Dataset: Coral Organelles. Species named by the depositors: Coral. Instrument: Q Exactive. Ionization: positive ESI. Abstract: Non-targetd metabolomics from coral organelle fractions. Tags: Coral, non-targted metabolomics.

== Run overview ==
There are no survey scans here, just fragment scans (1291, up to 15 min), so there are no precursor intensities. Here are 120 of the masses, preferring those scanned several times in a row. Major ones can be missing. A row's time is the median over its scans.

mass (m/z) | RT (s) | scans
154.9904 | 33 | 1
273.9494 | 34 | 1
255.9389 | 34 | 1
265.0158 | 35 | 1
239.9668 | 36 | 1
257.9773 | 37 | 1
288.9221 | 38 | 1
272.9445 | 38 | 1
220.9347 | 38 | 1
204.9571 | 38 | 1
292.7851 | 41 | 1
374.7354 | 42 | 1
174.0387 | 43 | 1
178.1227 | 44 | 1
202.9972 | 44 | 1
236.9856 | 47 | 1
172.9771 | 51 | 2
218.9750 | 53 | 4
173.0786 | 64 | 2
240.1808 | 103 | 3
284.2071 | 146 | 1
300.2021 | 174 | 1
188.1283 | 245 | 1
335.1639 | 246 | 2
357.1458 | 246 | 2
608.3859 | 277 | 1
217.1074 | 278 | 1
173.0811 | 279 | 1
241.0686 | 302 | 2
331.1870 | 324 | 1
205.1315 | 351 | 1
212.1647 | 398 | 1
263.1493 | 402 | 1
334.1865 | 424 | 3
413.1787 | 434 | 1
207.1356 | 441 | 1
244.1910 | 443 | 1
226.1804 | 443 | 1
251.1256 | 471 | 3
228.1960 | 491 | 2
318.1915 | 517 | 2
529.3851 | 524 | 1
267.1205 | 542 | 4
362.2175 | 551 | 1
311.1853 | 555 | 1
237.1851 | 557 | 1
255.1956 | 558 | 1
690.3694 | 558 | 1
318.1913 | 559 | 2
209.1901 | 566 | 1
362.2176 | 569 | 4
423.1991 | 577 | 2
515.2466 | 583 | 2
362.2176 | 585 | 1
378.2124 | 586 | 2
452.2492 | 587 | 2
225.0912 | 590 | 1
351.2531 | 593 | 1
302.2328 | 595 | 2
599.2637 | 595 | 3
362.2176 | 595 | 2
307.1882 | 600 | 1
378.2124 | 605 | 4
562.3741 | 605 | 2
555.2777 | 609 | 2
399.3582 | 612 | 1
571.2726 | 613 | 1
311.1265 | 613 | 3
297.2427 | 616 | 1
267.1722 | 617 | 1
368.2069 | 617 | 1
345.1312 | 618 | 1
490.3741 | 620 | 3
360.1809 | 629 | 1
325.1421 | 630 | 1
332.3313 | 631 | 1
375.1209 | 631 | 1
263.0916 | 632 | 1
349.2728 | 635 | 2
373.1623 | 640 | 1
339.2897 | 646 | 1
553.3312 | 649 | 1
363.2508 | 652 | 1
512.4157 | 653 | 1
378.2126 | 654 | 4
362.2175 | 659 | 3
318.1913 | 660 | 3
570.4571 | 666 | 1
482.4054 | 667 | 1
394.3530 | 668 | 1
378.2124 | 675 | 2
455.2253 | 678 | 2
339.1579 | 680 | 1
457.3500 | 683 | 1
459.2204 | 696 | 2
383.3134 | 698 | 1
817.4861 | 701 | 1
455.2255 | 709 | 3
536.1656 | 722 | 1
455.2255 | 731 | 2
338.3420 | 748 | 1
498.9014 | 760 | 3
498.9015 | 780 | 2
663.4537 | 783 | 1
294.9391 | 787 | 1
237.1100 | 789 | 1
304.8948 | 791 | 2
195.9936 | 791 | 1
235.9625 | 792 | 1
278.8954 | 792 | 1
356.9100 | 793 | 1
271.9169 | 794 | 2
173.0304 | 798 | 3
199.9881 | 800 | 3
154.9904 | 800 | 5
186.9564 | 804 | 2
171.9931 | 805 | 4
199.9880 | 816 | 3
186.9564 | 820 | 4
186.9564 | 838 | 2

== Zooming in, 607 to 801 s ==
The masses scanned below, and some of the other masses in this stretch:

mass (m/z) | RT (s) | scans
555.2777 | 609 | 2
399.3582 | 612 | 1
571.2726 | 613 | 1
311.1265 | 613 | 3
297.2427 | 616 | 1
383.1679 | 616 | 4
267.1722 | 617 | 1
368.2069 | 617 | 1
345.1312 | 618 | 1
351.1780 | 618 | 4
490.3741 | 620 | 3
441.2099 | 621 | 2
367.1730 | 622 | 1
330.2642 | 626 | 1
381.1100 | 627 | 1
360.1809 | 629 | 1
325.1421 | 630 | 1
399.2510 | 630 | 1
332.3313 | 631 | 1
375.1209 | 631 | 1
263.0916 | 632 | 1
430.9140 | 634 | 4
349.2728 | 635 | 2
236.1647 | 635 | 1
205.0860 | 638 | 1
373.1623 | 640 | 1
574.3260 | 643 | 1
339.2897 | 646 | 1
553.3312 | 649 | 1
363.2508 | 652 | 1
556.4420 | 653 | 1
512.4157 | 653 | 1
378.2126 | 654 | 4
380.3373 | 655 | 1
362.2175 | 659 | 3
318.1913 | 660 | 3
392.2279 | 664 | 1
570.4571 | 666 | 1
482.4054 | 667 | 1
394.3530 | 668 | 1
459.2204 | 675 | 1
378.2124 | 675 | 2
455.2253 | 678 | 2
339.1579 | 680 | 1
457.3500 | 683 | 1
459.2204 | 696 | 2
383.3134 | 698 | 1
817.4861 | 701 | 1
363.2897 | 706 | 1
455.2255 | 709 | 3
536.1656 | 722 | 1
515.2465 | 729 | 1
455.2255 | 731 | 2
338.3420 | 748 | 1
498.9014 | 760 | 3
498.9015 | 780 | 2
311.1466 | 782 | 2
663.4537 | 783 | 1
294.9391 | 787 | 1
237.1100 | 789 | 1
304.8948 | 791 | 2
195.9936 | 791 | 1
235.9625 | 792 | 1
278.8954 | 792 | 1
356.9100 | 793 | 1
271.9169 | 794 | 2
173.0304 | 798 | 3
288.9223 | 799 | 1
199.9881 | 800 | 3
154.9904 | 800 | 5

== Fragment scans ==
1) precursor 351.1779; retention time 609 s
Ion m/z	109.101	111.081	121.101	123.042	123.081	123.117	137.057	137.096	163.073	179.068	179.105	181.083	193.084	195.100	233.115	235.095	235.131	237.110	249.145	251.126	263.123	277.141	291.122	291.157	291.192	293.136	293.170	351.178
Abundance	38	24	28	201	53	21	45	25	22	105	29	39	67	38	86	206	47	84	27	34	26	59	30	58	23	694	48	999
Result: C17H28NaO6+; most likely C17H28O6 as [M+Na]+. No structure assigned.
Peak assignments:
  351.178 C17H28NaO6+ precursor
  293.136 C14H22NaO5+ (loss of C3H6O)
  291.157 C15H24NaO4+ (loss of C2H4O2)
  291.122 C14H20NaO5+ (loss of C3H8O)
  277.141 C14H22NaO4+ (loss of C3H6O2)
  251.126 C12H20NaO4+
  237.110 C11H18NaO4+
  235.131 C12H20NaO3+
  235.095 C11H16NaO4+
  233.115 C12H18NaO3+
  195.100 C9H16NaO3+
  193.084 C9H14NaO3+
  181.083 C8H14NaO3+
  179.105 C9H16NaO2+
  121.101 C9H13+
  109.101 C8H13+

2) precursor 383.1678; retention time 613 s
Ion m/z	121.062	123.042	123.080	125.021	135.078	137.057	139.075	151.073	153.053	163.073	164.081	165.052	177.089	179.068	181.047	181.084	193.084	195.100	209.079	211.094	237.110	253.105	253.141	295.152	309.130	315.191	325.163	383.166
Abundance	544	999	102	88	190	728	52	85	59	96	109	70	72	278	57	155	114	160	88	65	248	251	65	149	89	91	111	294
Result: C17H28NaO8+; most likely C17H28O8 as [M+Na]+. No structure assigned.
Peak assignments:
  383.166 C17H28NaO8+ precursor
  325.163 C15H26NaO6+ (loss of C2H2O2)
  309.130 C14H22NaO6+ (loss of C3H6O2)
  295.152 C14H24NaO5+ (loss of C3H4O3)
  253.141 C12H22NaO4+
  253.105 C11H18NaO5+
  237.110 C11H18NaO4+
  211.094 C9H16NaO4+
  209.079 C9H14NaO4+
  195.100 C9H16NaO3+
  193.084 C9H14NaO3+
  181.084 C8H14NaO3+
  181.047 C7H10NaO4+
  177.089 C9H14NaO2+
  165.052 C7H10NaO3+
  163.073 C8H12NaO2+
  153.053 C6H10NaO3+
  151.073 C7H12NaO2+
  139.075 C8H11O2+
  135.078 C7H12NaO+
  125.021 C4H6NaO3+
  121.062 C6H10NaO+

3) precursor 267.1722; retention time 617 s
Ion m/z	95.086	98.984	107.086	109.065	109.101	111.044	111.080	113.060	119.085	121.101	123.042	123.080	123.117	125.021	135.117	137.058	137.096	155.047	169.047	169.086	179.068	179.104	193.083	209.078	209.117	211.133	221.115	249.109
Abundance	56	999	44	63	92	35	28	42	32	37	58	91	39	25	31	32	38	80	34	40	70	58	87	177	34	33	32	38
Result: C12H28O4P+; most likely C12H27O4P as [M+H]+. No structure assigned.
Peak assignments:
  155.047 C4H12O4P+
  109.101 C8H13+
  109.065 C7H9O+
  107.086 C8H11+
  98.984 H4O4P+
  95.086 C7H11+

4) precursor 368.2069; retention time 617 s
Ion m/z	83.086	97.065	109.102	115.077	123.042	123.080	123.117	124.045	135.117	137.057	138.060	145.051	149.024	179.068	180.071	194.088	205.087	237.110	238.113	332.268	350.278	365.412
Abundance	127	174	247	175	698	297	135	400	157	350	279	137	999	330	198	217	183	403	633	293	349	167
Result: C19H30NO6+; most likely C19H26O6 as [M+NH4]+. No structure assigned.

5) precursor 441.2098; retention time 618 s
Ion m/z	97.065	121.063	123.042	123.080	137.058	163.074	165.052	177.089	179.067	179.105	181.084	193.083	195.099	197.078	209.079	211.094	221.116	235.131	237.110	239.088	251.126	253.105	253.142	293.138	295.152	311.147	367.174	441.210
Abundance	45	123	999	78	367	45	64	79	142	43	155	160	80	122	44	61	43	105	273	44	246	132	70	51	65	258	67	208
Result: C20H34NaO9+; most likely C20H34O9 as [M+Na]+. No structure assigned.
Peak assignments:
  441.210 C20H34NaO9+ precursor
  311.147 C14H24NaO6+
  295.152 C14H24NaO5+
  253.142 C12H22NaO4+
  253.105 C11H18NaO5+
  251.126 C12H20NaO4+
  239.088 C10H16NaO5+
  237.110 C11H18NaO4+
  235.131 C12H20NaO3+
  221.116 C11H18NaO3+
  211.094 C9H16NaO4+
  209.079 C9H14NaO4+
  197.078 C8H14NaO4+
  195.099 C9H16NaO3+
  193.083 C9H14NaO3+
  181.084 C8H14NaO3+
  179.105 C9H16NaO2+
  177.089 C9H14NaO2+
  165.052 C7H10NaO3+
  163.074 C8H12NaO2+
  121.063 C6H10NaO+
  97.065 C6H9O+

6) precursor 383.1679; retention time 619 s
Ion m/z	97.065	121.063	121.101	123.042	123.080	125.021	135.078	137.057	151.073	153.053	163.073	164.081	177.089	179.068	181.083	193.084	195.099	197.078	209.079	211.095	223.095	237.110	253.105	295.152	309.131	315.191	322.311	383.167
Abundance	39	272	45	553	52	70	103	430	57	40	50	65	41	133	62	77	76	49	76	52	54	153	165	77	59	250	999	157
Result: C17H28NaO8+; most likely C17H28O8 as [M+Na]+. No structure assigned.
Peak assignments:
  383.167 C17H28NaO8+ precursor
  309.131 C14H22NaO6+ (loss of C3H6O2)
  295.152 C14H24NaO5+ (loss of C3H4O3)
  253.105 C11H18NaO5+
  237.110 C11H18NaO4+
  223.095 C10H16NaO4+
  211.095 C9H16NaO4+
  209.079 C9H14NaO4+
  197.078 C8H14NaO4+
  195.099 C9H16NaO3+
  193.084 C9H14NaO3+
  181.083 C8H14NaO3+
  177.089 C9H14NaO2+
  163.073 C8H12NaO2+
  153.053 C6H10NaO3+
  151.073 C7H12NaO2+
  135.078 C7H12NaO+
  125.021 C4H6NaO3+
  121.101 C9H13+
  121.063 C6H10NaO+

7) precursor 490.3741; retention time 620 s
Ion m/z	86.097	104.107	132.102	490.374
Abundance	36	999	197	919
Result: Likely LDGCC 16:0, CCCCCCCCCCCCCCCC(=O)OCC(O)COC(OCC[N+](C)(C)C)C(=O)[O-] or a close isomer (C26H51NO7, [M+H]+).
Peak assignments:
  490.374 C26H52NO7+ precursor
  132.102 C6H14NO2+
  104.107 C5H14NO+

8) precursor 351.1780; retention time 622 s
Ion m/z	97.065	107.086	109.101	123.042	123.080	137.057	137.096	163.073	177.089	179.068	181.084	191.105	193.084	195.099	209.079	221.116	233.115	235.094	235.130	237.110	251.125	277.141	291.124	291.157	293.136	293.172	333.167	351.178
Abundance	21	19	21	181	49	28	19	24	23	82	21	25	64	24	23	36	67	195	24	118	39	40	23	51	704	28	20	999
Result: C17H28NaO6+; most likely C17H28O6 as [M+Na]+. No structure assigned.
Peak assignments:
  351.178 C17H28NaO6+ precursor
  293.172 C15H26NaO4+ (loss of C2H2O2)
  293.136 C14H22NaO5+ (loss of C3H6O)
  291.157 C15H24NaO4+ (loss of C2H4O2)
  277.141 C14H22NaO4+ (loss of C3H6O2)
  251.125 C12H20NaO4+
  237.110 C11H18NaO4+
  235.094 C11H16NaO4+
  233.115 C12H18NaO3+
  221.116 C11H18NaO3+
  193.084 C9H14NaO3+

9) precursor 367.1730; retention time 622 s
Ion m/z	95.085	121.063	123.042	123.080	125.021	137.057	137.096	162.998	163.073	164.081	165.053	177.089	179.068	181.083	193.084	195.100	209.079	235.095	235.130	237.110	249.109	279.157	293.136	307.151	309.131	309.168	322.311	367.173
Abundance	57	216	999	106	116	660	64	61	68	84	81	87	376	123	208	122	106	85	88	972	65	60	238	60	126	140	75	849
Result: C17H28NaO7+; most likely C17H28O7 as [M+Na]+. No structure assigned.
Peak assignments:
  367.173 C17H28NaO7+ precursor
  309.168 C15H26NaO5+ (loss of C2H2O2)
  309.131 C14H22NaO6+ (loss of C3H6O)
  307.151 C15H24NaO5+ (loss of C2H4O2)
  293.136 C14H22NaO5+ (loss of C3H6O2)
  279.157 C14H24NaO4+ (loss of C3H4O3)
  249.109 C12H18NaO4+
  237.110 C11H18NaO4+
  235.130 C12H20NaO3+
  235.095 C11H16NaO4+
  209.079 C9H14NaO4+
  195.100 C9H16NaO3+
  193.084 C9H14NaO3+
  181.083 C8H14NaO3+
  177.089 C9H14NaO2+
  165.053 C7H10NaO3+
  163.073 C8H12NaO2+
  137.096 C9H13O+
  125.021 C4H6NaO3+
  121.063 C6H10NaO+
  95.085 C7H11+

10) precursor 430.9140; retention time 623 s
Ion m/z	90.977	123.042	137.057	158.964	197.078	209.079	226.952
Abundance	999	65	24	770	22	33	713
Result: Likely salt cluster ion.

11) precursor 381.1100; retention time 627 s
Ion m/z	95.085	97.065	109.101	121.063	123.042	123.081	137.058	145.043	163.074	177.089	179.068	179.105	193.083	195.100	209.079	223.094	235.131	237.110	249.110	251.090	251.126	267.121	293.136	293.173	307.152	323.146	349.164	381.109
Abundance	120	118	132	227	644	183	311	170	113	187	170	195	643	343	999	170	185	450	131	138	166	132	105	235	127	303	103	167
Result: Small ions: 109.101 C8H13+, 97.065 C6H9O+, 95.085 C7H11+. Formula: undetermined. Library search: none.

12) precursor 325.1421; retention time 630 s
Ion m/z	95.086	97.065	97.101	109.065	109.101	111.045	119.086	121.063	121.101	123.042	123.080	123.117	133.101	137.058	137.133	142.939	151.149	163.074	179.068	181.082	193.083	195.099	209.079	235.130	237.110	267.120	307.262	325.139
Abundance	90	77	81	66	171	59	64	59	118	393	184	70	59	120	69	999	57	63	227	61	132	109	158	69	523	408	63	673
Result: Small ions: 151.149 C11H19+, 137.133 C10H17+, 133.101 C10H13+, 123.117 C9H15+, 121.101 C9H13+, 119.086 C9H11+, 111.045 C6H7O2+, 109.101 C8H13+, 109.065 C7H9O+, 97.101 C7H13+, 97.065 C6H9O+, 95.086 C7H11+. Formula: undetermined. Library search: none.

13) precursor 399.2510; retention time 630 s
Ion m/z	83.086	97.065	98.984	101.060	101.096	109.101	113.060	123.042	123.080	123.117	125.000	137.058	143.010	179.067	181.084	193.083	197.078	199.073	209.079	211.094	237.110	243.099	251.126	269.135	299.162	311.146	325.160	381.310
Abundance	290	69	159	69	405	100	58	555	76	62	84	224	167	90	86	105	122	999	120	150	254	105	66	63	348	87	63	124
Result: Tentatively Tri(butoxyethyl)phosphate, CCCCOCCOP(=O)(OCCOCCCC)OCCOCCCC (C18H39O7P, [M+H]+). Likely class: Organic phosphoric acids and derivatives.
Peak assignments:
  299.162 C12H28O6P+
  243.099 C8H20O6P+
  199.073 C6H16O5P+
  143.010 C2H8O5P+
  125.000 C2H6O4P+
  123.117 C9H15+
  113.060 C6H9O2+
  109.101 C8H13+
  101.096 C6H13O+
  101.060 C5H9O2+
  98.984 H4O4P+
  97.065 C6H9O+
  83.086 C6H11+
Ranked candidates for C18H39O7P [M+H]+:
  Tri(butoxyethyl)phosphate, CCCCOCCOP(=O)(OCCOCCCC)OCCOCCCC, p=0.58
  tris[1-(2-methylpropoxy)ethyl] phosphate, CC(C)COC(C)OP(=O)(OC(C)OCC(C)C)OC(C)OCC(C)C, p=0.04
  none of these, p=0.38

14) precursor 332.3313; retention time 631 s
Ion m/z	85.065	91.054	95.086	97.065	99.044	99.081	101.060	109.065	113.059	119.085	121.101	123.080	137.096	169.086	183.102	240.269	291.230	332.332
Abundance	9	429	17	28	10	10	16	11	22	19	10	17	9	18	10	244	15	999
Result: Likely Benzyl-dimethyl-tetradecylammonium, CCCCCCCCCCCCCC[N+](C)(C)Cc1ccccc1 or a close isomer (C23H42N, [M]+).
Peak assignments:
  332.332 C23H42N+ precursor
  240.269 C16H34N+ (loss of C7H8)
  119.085 C9H11+
  91.054 C7H7+

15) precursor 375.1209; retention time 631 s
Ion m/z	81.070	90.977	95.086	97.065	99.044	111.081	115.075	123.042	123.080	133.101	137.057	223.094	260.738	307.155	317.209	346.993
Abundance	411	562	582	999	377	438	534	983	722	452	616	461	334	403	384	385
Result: Ion formula probably C21H20NaO5+.
Peak assignments:
  133.101 C10H13+
  115.075 C6H11O2+
  111.081 C7H11O+
  99.044 C5H7O2+
  97.065 C6H9O+
  95.086 C7H11+
  81.070 C6H9+
Ranked candidates for C21H20O5 [M+Na]+:
  COc1cccc(C=C2Oc3cc(OC(=O)C(C)(C)C)ccc3C2=O)c1, p=0.09
  COc1ccc(C=C2Oc3cc(OC(=O)C(C)(C)C)ccc3C2=O)cc1, p=0.06
  COc1ccccc1C=C1Oc2cc(OC(=O)C(C)(C)C)ccc2C1=O, p=0.05
  none of these, p=0.80

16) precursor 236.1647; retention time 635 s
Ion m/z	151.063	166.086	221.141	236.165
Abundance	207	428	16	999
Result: Tentatively Padimate A, CCCCCOC(=O)c1ccc(N(C)C)cc1 (C14H21NO2, [M+H]+). Likely class: Benzene and substituted derivatives.
Peak assignments:
  236.165 C14H22NO2+ precursor
  166.086 C9H12NO2+ (loss of C5H10)
  151.063 C8H9NO2+•
Ranked candidates for C14H21NO2 [M+H]+:
  Padimate A, CCCCCOC(=O)c1ccc(N(C)C)cc1, p=0.78
  3-methylbutyl 3-(dimethylamino)benzoate, CC(C)CCOC(=O)c1cccc(N(C)C)c1, p=0.04
  none of these, p=0.18

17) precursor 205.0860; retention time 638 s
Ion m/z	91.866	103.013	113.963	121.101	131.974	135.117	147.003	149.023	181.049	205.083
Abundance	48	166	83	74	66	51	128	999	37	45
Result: C12H13O3+; most likely C12H12O3 as [M+H]+. No structure assigned.
Peak assignments:
  149.023 C8H5O3+ (loss of C4H8)
  121.101 C9H13+ (loss of C3O3)
Ranked candidates for C12H14O4 [M+H-H2O]+:
  Monobutyl phthalate, CCCCOC(=O)c1ccccc1C(=O)O, p=0.16
  none of these, p=0.84

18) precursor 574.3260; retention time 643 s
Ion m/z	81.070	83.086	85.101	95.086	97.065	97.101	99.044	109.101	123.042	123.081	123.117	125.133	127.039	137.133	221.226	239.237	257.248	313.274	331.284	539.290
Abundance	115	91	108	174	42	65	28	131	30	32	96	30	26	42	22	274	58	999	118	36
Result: A weak lead: SQMG 16:0, C25H48O11S, [M+NH4]+.
Peak assignments:
  331.284 C19H39O4+
  313.274 C19H37O3+
  257.248 C16H33O2+
  239.237 C16H31O+
  137.133 C10H17+
  123.117 C9H15+
  109.101 C8H13+
  97.101 C7H13+
  97.065 C6H9O+
  95.086 C7H11+
  85.101 C6H13+
  83.086 C6H11+
  81.070 C6H9+

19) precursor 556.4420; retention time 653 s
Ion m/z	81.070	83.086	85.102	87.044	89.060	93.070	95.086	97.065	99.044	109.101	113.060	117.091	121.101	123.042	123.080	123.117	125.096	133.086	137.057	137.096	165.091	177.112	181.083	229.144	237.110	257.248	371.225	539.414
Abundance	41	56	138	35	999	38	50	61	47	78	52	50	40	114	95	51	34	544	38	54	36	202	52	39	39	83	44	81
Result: [M+NH4]+ of C28H58O9; a weak lead is Octaethylene glycol monododecyl ether, CCCCCCCCCCCCOCCOCCOCCOCCOCCOCCOCCOCCO or something close to it. Likely class: Organooxygen compounds.
Peak assignments:
  539.414 C28H59O9+ (loss of NH3)
  257.248 C16H33O2+
  177.112 C8H17O4+
  137.096 C9H13O+
  133.086 C6H13O3+
  123.117 C9H15+
  121.101 C9H13+
  117.091 C6H13O2+
  113.060 C6H9O2+
  109.101 C8H13+
  99.044 C5H7O2+
  97.065 C6H9O+
  95.086 C7H11+
  89.060 C4H9O2+
  85.102 C6H13+
  83.086 C6H11+
  81.070 C6H9+

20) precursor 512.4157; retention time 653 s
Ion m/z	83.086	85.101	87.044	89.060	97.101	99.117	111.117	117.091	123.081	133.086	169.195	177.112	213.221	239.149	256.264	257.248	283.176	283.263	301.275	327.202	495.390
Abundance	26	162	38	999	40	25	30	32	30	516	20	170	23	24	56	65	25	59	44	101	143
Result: Likely Dodecylheptaglycol, CCCCCCCCCCCCOCCOCCOCCOCCOCCOCCOCCO or a close isomer (C26H54O8, [M+NH4]+). Likely class: Organooxygen compounds.
Peak assignments:
  495.390 C26H55O8+ (loss of NH3)
  327.202 C14H31O8+
  257.248 C16H33O2+
  256.264 C16H34NO+
  177.112 C8H17O4+
  133.086 C6H13O3+
  97.101 C7H13+
  89.060 C4H9O2+
  85.101 C6H13+

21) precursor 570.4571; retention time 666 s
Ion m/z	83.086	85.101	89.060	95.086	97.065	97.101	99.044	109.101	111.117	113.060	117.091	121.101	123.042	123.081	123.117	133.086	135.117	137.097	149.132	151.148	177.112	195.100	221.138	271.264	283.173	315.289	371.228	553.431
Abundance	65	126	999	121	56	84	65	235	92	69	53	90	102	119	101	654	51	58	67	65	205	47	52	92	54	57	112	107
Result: C29H64NO9+; most likely C29H60O9 as [M+NH4]+. No structure assigned. A better scan would help confirm this.
Peak assignments:
  553.431 C29H61O9+ (loss of NH3)
  371.228 C16H35O9+
  271.264 C17H35O2+
  221.138 C10H21O5+
  177.112 C8H17O4+
  151.148 C11H19+
  149.132 C11H17+
  137.097 C9H13O+
  135.117 C10H15+
  133.086 C6H13O3+
  123.117 C9H15+
  121.101 C9H13+
  117.091 C6H13O2+
  113.060 C6H9O2+
  111.117 C8H15+
  109.101 C8H13+
  99.044 C5H7O2+
  97.101 C7H13+
  97.065 C6H9O+
  95.086 C7H11+
  89.060 C4H9O2+
  85.101 C6H13+
  83.086 C6H11+

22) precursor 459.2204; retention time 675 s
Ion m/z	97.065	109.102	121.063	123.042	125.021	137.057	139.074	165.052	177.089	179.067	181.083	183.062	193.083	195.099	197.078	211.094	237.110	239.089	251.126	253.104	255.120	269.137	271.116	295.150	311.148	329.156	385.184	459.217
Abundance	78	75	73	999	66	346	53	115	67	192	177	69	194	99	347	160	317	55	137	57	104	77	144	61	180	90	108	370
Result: Probably not a sample metabolite as such: magnesium adduct ion, MgC16H38N3O8Cl+.

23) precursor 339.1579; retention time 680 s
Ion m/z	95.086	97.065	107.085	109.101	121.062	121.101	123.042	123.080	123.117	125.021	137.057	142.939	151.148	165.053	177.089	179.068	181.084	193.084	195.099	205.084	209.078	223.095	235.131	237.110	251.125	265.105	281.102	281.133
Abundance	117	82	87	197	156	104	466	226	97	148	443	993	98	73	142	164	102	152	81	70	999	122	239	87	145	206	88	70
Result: Small ions: 151.148 C11H19+, 123.117 C9H15+, 121.101 C9H13+, 109.101 C8H13+, 107.085 C8H11+, 97.065 C6H9O+, 95.086 C7H11+. Formula: undetermined. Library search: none.

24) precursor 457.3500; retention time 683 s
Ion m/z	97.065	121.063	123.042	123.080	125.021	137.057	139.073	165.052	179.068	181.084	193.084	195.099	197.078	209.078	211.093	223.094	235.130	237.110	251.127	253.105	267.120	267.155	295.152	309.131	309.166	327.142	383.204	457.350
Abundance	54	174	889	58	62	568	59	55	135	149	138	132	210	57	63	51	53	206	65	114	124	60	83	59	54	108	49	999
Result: C24H50NaO6+; most likely C24H50O6 as [M+Na]+. No structure assigned. Another ion of the same compound would help confirm this.
Peak assignments:
  457.350 C24H50NaO6+ precursor
  139.073 C6H12NaO2+
  97.065 C6H9O+

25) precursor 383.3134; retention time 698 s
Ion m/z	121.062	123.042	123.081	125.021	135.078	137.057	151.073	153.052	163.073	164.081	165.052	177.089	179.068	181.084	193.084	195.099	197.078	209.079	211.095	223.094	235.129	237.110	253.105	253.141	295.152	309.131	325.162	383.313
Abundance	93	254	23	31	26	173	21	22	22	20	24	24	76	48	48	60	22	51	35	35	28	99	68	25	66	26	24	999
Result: Formula: undetermined. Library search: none.

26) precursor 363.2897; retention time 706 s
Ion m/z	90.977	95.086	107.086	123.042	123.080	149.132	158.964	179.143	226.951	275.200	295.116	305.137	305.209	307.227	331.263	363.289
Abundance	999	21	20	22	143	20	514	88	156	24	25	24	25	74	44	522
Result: Composition C23H39O3+; not identified further. A better scan would help confirm this. Some main peaks are unassigned, so the spectrum may be mixed.

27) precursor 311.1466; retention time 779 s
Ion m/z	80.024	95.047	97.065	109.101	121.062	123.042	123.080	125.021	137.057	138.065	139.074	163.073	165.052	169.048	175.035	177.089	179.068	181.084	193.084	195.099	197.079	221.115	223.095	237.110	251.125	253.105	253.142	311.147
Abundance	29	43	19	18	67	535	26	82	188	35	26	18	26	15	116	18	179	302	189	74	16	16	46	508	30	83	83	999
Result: C14H24NaO6+; most likely C14H24O6 as [M+Na]+. No structure assigned.
Peak assignments:
  311.147 C14H24NaO6+ precursor
  253.142 C12H22NaO4+ (loss of C2H2O2)
  253.105 C11H18NaO5+ (loss of C3H6O)
  251.125 C12H20NaO4+ (loss of C2H4O2)
  237.110 C11H18NaO4+ (loss of C3H6O2)
  223.095 C10H16NaO4+ (loss of C4H8O2)
  195.099 C9H16NaO3+
  193.084 C9H14NaO3+
  181.084 C8H14NaO3+
  165.052 C7H10NaO3+
  139.074 C6H12NaO2+
  125.021 C4H6NaO3+
  121.062 C6H10NaO+
  95.047 C4H8NaO+

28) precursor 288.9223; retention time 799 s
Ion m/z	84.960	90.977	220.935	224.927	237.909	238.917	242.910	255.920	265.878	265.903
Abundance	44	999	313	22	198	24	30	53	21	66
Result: Likely inorganic or metal-containing ion.

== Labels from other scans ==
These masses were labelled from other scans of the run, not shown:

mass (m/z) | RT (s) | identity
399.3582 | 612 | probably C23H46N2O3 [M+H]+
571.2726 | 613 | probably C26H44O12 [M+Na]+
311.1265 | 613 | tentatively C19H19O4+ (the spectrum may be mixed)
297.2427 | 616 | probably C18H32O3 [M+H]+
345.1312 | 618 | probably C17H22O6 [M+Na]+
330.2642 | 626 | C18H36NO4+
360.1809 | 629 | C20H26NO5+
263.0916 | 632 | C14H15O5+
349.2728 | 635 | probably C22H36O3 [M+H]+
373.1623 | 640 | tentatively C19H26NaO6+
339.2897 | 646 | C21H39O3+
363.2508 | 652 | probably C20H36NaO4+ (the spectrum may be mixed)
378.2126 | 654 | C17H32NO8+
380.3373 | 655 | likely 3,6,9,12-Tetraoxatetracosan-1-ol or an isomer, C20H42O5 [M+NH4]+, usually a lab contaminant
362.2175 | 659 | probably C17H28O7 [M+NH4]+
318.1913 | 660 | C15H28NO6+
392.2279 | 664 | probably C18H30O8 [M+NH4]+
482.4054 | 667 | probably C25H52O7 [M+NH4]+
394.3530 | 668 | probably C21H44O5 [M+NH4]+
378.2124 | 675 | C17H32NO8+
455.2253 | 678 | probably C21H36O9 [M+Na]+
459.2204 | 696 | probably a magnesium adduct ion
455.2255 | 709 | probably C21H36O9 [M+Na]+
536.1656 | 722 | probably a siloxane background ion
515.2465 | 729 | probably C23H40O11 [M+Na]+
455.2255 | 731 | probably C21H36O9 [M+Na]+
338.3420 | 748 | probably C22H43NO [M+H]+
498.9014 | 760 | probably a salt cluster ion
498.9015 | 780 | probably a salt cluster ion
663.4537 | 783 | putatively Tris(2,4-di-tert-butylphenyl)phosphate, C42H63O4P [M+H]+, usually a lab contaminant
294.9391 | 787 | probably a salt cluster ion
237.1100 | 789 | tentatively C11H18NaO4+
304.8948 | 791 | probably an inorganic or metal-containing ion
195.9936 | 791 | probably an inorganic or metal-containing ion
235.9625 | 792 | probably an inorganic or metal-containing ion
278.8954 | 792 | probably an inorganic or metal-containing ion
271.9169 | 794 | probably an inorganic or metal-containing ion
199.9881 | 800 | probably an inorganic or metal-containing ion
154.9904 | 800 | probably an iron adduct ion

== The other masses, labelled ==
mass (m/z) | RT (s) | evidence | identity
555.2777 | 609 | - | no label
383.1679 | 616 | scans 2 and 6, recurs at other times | probably C17H28O8 [M+Na]+ (perhaps background, or a peak's tail)
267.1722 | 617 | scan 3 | probably C12H27O4P [M+H]+
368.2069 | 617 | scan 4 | probably C19H26O6 [M+NH4]+
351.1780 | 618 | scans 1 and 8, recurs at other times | probably C17H28O6 [M+Na]+ (perhaps background, or a peak's tail)
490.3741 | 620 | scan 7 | likely LDGCC 16:0 or an isomer, C26H51NO7 [M+H]+
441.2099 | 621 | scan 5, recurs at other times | probably C20H34O9 [M+Na]+ (perhaps background, or a peak's tail)
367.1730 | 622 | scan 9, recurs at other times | probably C17H28O7 [M+Na]+ (perhaps background, or a peak's tail)
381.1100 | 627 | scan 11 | no label
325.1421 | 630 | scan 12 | no label
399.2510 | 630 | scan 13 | tentatively Tri(butoxyethyl)phosphate, C18H39O7P [M+H]+, usually a lab contaminant
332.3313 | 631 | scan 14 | likely Benzyl-dimethyl-tetradecylammonium or an isomer, C23H42N [M]+, usually a lab contaminant
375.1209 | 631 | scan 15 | tentatively C21H20NaO5+
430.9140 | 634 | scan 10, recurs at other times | probably a salt cluster ion (perhaps background, or a peak's tail)
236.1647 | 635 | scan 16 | tentatively Padimate A, C14H21NO2 [M+H]+
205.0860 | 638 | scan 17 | probably C12H12O3 [M+H]+
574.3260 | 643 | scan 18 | tentatively SQMG 16:0, C25H48O11S [M+NH4]+
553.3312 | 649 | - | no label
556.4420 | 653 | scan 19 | tentatively Octaethylene glycol monododecyl ether or an isomer, C28H58O9 [M+NH4]+, usually a lab contaminant
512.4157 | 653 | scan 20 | likely Dodecylheptaglycol or an isomer, C26H54O8 [M+NH4]+, usually a lab contaminant
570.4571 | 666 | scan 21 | probably C29H60O9 [M+NH4]+
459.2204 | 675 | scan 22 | probably a magnesium adduct ion
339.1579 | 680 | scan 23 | no label
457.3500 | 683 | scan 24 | probably C24H50O6 [M+Na]+
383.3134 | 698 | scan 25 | no label
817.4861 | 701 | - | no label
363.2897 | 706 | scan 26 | probably C23H39O3+ (the spectrum may be mixed)
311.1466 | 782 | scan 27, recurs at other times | probably C14H24O6 [M+Na]+ (perhaps background, or a peak's tail)
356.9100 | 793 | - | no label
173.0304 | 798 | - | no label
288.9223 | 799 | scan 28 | probably an inorganic or metal-containing ion